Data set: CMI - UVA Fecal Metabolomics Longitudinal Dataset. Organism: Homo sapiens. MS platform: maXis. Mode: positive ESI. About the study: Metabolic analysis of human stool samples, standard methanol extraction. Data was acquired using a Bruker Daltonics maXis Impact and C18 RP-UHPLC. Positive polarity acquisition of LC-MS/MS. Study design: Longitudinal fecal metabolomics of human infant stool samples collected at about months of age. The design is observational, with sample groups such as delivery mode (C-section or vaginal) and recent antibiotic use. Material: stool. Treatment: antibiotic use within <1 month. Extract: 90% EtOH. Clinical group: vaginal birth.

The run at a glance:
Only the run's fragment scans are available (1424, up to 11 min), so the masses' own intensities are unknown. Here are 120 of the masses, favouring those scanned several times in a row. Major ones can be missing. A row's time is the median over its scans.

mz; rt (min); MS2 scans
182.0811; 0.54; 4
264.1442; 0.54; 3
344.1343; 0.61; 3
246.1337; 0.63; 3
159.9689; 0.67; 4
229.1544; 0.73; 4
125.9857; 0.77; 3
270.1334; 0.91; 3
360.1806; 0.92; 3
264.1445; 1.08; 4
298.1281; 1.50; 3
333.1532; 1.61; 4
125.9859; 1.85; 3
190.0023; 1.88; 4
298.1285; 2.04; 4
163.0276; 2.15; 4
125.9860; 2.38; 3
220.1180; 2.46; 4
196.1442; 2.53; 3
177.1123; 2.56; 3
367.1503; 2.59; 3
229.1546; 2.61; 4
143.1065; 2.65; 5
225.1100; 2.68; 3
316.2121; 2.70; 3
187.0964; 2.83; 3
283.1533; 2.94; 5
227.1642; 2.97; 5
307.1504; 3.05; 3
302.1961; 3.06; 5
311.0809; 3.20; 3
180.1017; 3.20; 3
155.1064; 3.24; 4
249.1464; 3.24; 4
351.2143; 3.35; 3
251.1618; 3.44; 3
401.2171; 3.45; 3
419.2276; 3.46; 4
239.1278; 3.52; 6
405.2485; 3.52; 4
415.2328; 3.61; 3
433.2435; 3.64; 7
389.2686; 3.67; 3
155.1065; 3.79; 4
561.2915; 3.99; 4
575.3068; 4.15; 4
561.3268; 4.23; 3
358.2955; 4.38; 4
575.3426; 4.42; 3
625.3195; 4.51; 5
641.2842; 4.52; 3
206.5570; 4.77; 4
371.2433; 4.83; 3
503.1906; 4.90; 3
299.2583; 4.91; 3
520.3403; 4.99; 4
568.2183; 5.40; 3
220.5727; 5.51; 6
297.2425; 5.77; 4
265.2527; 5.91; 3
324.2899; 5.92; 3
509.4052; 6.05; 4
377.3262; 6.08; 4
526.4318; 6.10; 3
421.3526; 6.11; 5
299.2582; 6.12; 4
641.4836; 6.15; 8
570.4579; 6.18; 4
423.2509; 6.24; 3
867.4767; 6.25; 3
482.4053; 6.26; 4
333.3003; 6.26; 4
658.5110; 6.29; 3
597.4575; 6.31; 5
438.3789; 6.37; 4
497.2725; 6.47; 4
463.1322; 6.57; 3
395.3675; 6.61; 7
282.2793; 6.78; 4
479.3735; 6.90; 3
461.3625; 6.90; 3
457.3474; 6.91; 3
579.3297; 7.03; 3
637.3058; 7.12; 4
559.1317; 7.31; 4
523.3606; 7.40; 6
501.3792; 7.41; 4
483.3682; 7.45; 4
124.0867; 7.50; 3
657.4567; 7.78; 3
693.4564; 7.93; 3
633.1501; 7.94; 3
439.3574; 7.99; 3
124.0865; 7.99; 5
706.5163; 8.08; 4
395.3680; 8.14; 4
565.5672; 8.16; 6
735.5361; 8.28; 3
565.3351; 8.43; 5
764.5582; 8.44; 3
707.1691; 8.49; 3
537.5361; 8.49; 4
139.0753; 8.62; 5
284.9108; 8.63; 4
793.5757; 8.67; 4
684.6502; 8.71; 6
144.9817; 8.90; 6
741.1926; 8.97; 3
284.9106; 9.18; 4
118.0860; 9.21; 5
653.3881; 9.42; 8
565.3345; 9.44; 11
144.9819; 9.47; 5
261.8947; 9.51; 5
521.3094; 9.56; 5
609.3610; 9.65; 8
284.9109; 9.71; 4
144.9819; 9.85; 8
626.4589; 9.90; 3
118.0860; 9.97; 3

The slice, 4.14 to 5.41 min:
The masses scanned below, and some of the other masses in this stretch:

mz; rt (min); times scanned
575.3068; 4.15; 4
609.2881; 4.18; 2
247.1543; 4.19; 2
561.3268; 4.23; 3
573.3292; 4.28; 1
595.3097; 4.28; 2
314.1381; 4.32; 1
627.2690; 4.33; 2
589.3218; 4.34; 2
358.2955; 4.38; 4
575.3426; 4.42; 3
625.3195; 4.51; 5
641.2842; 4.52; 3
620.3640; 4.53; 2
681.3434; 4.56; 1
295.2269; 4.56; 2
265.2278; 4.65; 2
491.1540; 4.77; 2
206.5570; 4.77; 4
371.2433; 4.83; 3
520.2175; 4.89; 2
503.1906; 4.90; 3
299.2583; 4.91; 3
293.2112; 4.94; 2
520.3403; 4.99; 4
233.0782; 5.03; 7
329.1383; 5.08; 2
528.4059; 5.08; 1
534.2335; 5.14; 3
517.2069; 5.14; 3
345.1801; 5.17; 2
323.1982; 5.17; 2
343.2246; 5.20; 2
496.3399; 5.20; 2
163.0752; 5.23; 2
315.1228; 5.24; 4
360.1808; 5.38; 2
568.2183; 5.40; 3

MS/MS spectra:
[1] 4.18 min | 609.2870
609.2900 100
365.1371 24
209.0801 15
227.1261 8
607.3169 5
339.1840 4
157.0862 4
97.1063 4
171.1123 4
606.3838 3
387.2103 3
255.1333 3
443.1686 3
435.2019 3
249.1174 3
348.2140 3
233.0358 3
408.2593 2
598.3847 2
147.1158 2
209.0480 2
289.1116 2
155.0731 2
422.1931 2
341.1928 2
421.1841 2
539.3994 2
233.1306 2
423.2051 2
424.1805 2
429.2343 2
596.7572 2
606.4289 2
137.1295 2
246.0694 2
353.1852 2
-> Small ions: 157.0862 C8H13O3+, 147.1158 C11H15+. Formula: undetermined. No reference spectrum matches.

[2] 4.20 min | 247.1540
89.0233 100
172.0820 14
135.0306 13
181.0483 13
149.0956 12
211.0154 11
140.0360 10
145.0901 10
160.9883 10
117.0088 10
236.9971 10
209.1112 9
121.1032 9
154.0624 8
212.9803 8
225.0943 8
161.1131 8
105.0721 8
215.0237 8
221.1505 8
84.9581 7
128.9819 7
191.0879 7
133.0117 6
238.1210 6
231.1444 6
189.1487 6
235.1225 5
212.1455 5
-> C12H23O5+; most likely C12H22O5 as [M+H]+. No structure assigned.
Candidates for C12H22O5 [M+H]+, with the chance of each:
29% butyl 2-(2-butoxy-2-oxoethoxy)acetate, CCCCOC(=O)COCC(=O)OCCCC
11% dibutyl (s)-malate, CCCCOC(=O)CC(O)C(=O)OCCCC
3% dibutan-2-yl 2-hydroxybutanedioate, CCC(C)OC(=O)CC(O)C(=O)OC(C)CC
57% other
Peaks:
89.0233: C3H5O3+
149.0956: C10H13O+
189.1487: C10H21O3+ loss of C2H2O2

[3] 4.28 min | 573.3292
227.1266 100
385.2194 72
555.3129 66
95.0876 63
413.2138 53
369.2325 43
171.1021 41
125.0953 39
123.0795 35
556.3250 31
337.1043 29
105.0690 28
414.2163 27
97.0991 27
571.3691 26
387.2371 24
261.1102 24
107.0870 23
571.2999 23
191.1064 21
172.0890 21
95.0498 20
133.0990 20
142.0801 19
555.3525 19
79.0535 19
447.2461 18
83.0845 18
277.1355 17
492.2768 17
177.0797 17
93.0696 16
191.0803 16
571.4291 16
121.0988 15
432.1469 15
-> Small ions: 105.0690 C8H9+, 95.0498 C6H7O+, 93.0696 C7H9+, 83.0845 C6H11+, 79.0535 C6H7+. Formula: undetermined. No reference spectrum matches.

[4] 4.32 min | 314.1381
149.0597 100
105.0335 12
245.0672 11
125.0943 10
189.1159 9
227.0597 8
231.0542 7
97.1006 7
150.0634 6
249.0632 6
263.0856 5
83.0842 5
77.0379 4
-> Best ion formula, uncertain: C18H20NO4+.
Peaks:
77.0379: C6H5+
97.1006: C7H13+
105.0335: C7H5O+
149.0597: C9H9O2+
245.0672: C13H11NO4+•

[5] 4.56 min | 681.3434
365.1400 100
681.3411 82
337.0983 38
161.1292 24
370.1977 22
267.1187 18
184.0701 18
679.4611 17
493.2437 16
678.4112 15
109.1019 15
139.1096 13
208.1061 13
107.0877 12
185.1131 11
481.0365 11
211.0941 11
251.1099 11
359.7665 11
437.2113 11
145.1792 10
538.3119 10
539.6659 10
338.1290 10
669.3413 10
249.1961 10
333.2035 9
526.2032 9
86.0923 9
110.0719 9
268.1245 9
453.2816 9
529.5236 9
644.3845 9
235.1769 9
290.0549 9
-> Small ions: 109.1019 C8H13+. Formula: undetermined. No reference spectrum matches.

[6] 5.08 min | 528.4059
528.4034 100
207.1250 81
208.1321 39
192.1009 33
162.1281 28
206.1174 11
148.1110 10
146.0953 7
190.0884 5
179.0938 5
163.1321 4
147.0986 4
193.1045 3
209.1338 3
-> Best ion formula, uncertain: C33H54NO4+.
Peaks:
146.0953: C10H12N+
148.1110: C10H14N+
162.1281: C11H16N+
192.1009: C11H14NO2+
206.1174: C12H16NO2+
207.1250: C12H17NO2+•
208.1321: C12H18NO2+
528.4034: C33H54NO4+ precursor

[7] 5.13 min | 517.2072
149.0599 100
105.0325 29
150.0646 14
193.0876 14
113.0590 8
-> Best ion formula, uncertain: C27H33O10+. Likely class: Benzene and substituted derivatives.
Candidates for C27H32O10 [M+H]+, with the chance of each:
15% O=C(CCCC(=O)OCCOCCOC(=O)c1ccccc1)OCCOCCOC(=O)c1ccccc1 (in silico)
3% CC(C)(C(=O)OCCOCCOC(=O)c1ccccc1)C(=O)OCCOCCOC(=O)c1ccccc1 (in silico)
82% other
Peaks:
105.0325: C7H5O+
113.0590: C6H9O2+
149.0599: C9H9O2+

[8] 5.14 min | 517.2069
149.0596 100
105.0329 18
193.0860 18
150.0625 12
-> Best ion formula, uncertain: C27H33O10+. Likely class: Benzene and substituted derivatives.
Candidates for C27H32O10 [M+H]+, with the chance of each:
15% O=C(CCCC(=O)OCCOCCOC(=O)c1ccccc1)OCCOCCOC(=O)c1ccccc1 (in silico)
3% CC(C)(C(=O)OCCOCCOC(=O)c1ccccc1)C(=O)OCCOCCOC(=O)c1ccccc1 (in silico)
82% other
Peaks:
105.0329: C7H5O+
149.0596: C9H9O2+
193.0860: C11H13O3+

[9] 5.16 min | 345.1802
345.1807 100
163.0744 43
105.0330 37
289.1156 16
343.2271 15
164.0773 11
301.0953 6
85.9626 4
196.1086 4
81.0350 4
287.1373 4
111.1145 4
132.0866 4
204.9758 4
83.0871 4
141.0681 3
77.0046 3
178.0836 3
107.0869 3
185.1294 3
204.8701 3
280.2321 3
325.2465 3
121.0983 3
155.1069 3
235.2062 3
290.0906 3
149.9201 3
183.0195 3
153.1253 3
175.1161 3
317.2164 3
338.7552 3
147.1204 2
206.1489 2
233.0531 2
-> Tentatively butyl 3-dibutoxyphosphorylpropanoate, CCCCOC(=O)CCP(=O)(OCCCC)OCCCC (C15H31O5P, [M+Na]+). Likely class: Organic phosphonic acids and derivatives. This ion alone may not settle the call.
Peaks:
105.0330: C7H5O+
153.1253: C8H18NaO+
155.1069: C9H15O2+
163.0744: C10H11O2+
233.0531: C7H15NaO5P+
287.1373: C12H25NaO4P+ loss of C3H6O
289.1156: C11H23NaO5P+ loss of C4H8
345.1807: C15H31NaO5P+ precursor

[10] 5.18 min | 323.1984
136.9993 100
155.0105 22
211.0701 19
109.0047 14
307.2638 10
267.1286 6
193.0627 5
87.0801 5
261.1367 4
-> Comes out with scan 9, and together they fit one molecule, C15H31O5P, as [M+Na]+ there and [M+H]+ here. So this ion is probably C15H32O5P+.
Candidates for C15H31O5P [M+H]+, with the chance of each:
11% (1-dodecoxy-1-oxopropan-2-yl)phosphonic acid, CCCCCCCCCCCCOC(=O)C(C)P(=O)(O)O
5% butyl 3-[bis[(2-methylpropan-2-yl)oxy]phosphoryl]propanoate, CCCCOC(=O)CCP(=O)(OC(C)(C)C)OC(C)(C)C
3% butyl 3-dibutoxyphosphorylpropanoate, CCCCOC(=O)CCP(=O)(OCCCC)OCCCC
81% other
Peaks:
87.0801: C5H11O+
109.0047: C2H6O3P+
136.9993: C3H6O4P+
155.0105: C3H8O5P+
193.0627: C7H14O4P+

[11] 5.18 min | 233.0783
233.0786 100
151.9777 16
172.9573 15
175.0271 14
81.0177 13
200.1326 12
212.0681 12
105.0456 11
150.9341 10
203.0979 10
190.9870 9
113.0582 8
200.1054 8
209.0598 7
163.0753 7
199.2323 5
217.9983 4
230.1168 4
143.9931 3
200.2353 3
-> Best ion formula, uncertain: C11H14NaO4+. This scan alone may not settle the call.

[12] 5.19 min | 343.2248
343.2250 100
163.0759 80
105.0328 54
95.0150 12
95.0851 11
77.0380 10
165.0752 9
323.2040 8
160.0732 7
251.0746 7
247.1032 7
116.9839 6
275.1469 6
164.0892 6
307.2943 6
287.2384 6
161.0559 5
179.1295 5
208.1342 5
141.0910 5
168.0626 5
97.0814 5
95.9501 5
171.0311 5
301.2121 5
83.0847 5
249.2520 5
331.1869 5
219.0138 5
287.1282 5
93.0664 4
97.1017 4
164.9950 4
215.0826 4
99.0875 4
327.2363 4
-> Small ions: 141.0910 C8H13O2+, 97.1017 C7H13+, 95.0851 C7H11+, 83.0847 C6H11+, 77.0380 C6H5+. Formula: undetermined. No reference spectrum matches.

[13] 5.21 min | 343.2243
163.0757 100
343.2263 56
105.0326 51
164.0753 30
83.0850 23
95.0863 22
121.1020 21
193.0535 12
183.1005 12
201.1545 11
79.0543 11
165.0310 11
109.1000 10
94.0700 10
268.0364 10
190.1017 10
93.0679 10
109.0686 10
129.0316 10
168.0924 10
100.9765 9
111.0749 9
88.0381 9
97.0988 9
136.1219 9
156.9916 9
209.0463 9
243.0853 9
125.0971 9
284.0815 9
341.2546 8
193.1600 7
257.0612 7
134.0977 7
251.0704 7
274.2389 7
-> Small ions: 95.0863 C7H11+, 88.0381 C3H6NO2+, 83.0850 C6H11+, 79.0543 C6H7+. Candidate ion formulas, none certain: C20H32NaO3+, score 0.22. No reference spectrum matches.

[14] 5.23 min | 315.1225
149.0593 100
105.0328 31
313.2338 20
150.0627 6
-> Likely Diethylene glycol dibenzoate, O=C(OCCOCCOC(=O)c1ccccc1)c1ccccc1 (C18H18O5, [M+H]+).
Candidates for C18H18O5 [M+H]+, with the chance of each:
81% Diethylene glycol dibenzoate, O=C(OCCOCCOC(=O)c1ccccc1)c1ccccc1
19% other
Peaks:
105.0328: C7H5O+ benzoyl
149.0593: C9H9O2+

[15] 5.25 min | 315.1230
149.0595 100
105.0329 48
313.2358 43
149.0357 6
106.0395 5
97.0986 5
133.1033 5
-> Likely Diethylene glycol dibenzoate, O=C(OCCOCCOC(=O)c1ccccc1)c1ccccc1 (C18H18O5, [M+H]+).
Candidates for C18H18O5 [M+H]+, with the chance of each:
82% Diethylene glycol dibenzoate, O=C(OCCOCCOC(=O)c1ccccc1)c1ccccc1
18% other
Peaks:
105.0329: C7H5O+ benzoyl
149.0595: C9H9O2+

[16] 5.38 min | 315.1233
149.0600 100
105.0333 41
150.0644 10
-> Likely Diethylene glycol dibenzoate, O=C(OCCOCCOC(=O)c1ccccc1)c1ccccc1 (C18H18O5, [M+H]+). This scan alone may not settle the call.
Candidates for C18H18O5 [M+H]+, with the chance of each:
86% Diethylene glycol dibenzoate, O=C(OCCOCCOC(=O)c1ccccc1)c1ccccc1
14% other
Peaks:
105.0333: C7H5O+ benzoyl
149.0600: C9H9O2+

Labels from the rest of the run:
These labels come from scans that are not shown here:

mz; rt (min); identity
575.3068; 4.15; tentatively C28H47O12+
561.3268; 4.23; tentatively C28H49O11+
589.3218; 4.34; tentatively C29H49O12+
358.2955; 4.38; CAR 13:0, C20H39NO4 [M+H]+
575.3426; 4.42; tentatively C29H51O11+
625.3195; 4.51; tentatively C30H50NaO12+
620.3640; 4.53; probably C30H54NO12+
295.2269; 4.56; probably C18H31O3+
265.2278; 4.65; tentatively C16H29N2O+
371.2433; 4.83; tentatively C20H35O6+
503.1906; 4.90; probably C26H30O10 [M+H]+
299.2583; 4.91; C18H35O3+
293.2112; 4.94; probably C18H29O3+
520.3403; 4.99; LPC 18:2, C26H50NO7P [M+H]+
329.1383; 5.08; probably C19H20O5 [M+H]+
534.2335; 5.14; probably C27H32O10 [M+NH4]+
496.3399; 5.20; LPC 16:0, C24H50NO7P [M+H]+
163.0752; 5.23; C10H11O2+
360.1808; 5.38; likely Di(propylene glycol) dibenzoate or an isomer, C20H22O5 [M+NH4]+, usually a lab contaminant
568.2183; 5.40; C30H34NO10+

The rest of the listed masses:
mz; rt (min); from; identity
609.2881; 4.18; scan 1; unassigned
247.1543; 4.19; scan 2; probably C12H22O5 [M+H]+
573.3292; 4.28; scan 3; unassigned
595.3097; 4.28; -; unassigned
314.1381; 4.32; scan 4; tentatively C18H20NO4+
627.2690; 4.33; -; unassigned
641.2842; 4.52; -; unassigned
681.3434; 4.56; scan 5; unassigned
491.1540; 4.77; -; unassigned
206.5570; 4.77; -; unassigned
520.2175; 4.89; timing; probably [M+NH4]+ of the molecule that gives 503.1906 (C26H30O10)
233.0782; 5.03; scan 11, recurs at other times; tentatively C11H14NaO4+ (perhaps background, or a peak's tail)
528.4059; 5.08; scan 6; tentatively C33H54NO4+
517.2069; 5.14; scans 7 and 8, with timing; probably [M+H]+ of the molecule that gives 534.2335 (C27H32O10)
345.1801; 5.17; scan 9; tentatively butyl 3-dibutoxyphosphorylpropanoate, C15H31O5P [M+Na]+, usually a lab contaminant
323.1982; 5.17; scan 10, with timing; probably [M+H]+ of the molecule that gives 345.1801 (tentatively butyl 3-dibutoxyphosphorylpropanoate), usually a lab contaminant
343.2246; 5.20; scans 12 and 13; unassigned
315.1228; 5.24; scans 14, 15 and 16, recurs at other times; likely Diethylene glycol dibenzoate, C18H18O5 [M+H]+, usually a lab contaminant (perhaps background, or a peak's tail)

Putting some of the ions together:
- At 4.90 min, 2 masses probably come from one molecule, C26H30O10: 503.1906 [M+H]+ and 520.2175 [M+NH4]+.
- At 5.14 min, 2 masses probably come from one molecule, C27H32O10: 534.2335 [M+NH4]+ and 517.2069 [M+H]+.
- At 5.17 min, 2 masses probably come from one molecule, tentatively butyl 3-dibutoxyphosphorylpropanoate (C15H31O5P), usually a lab contaminant: 345.1801 [M+Na]+ and 323.1982 [M+H]+.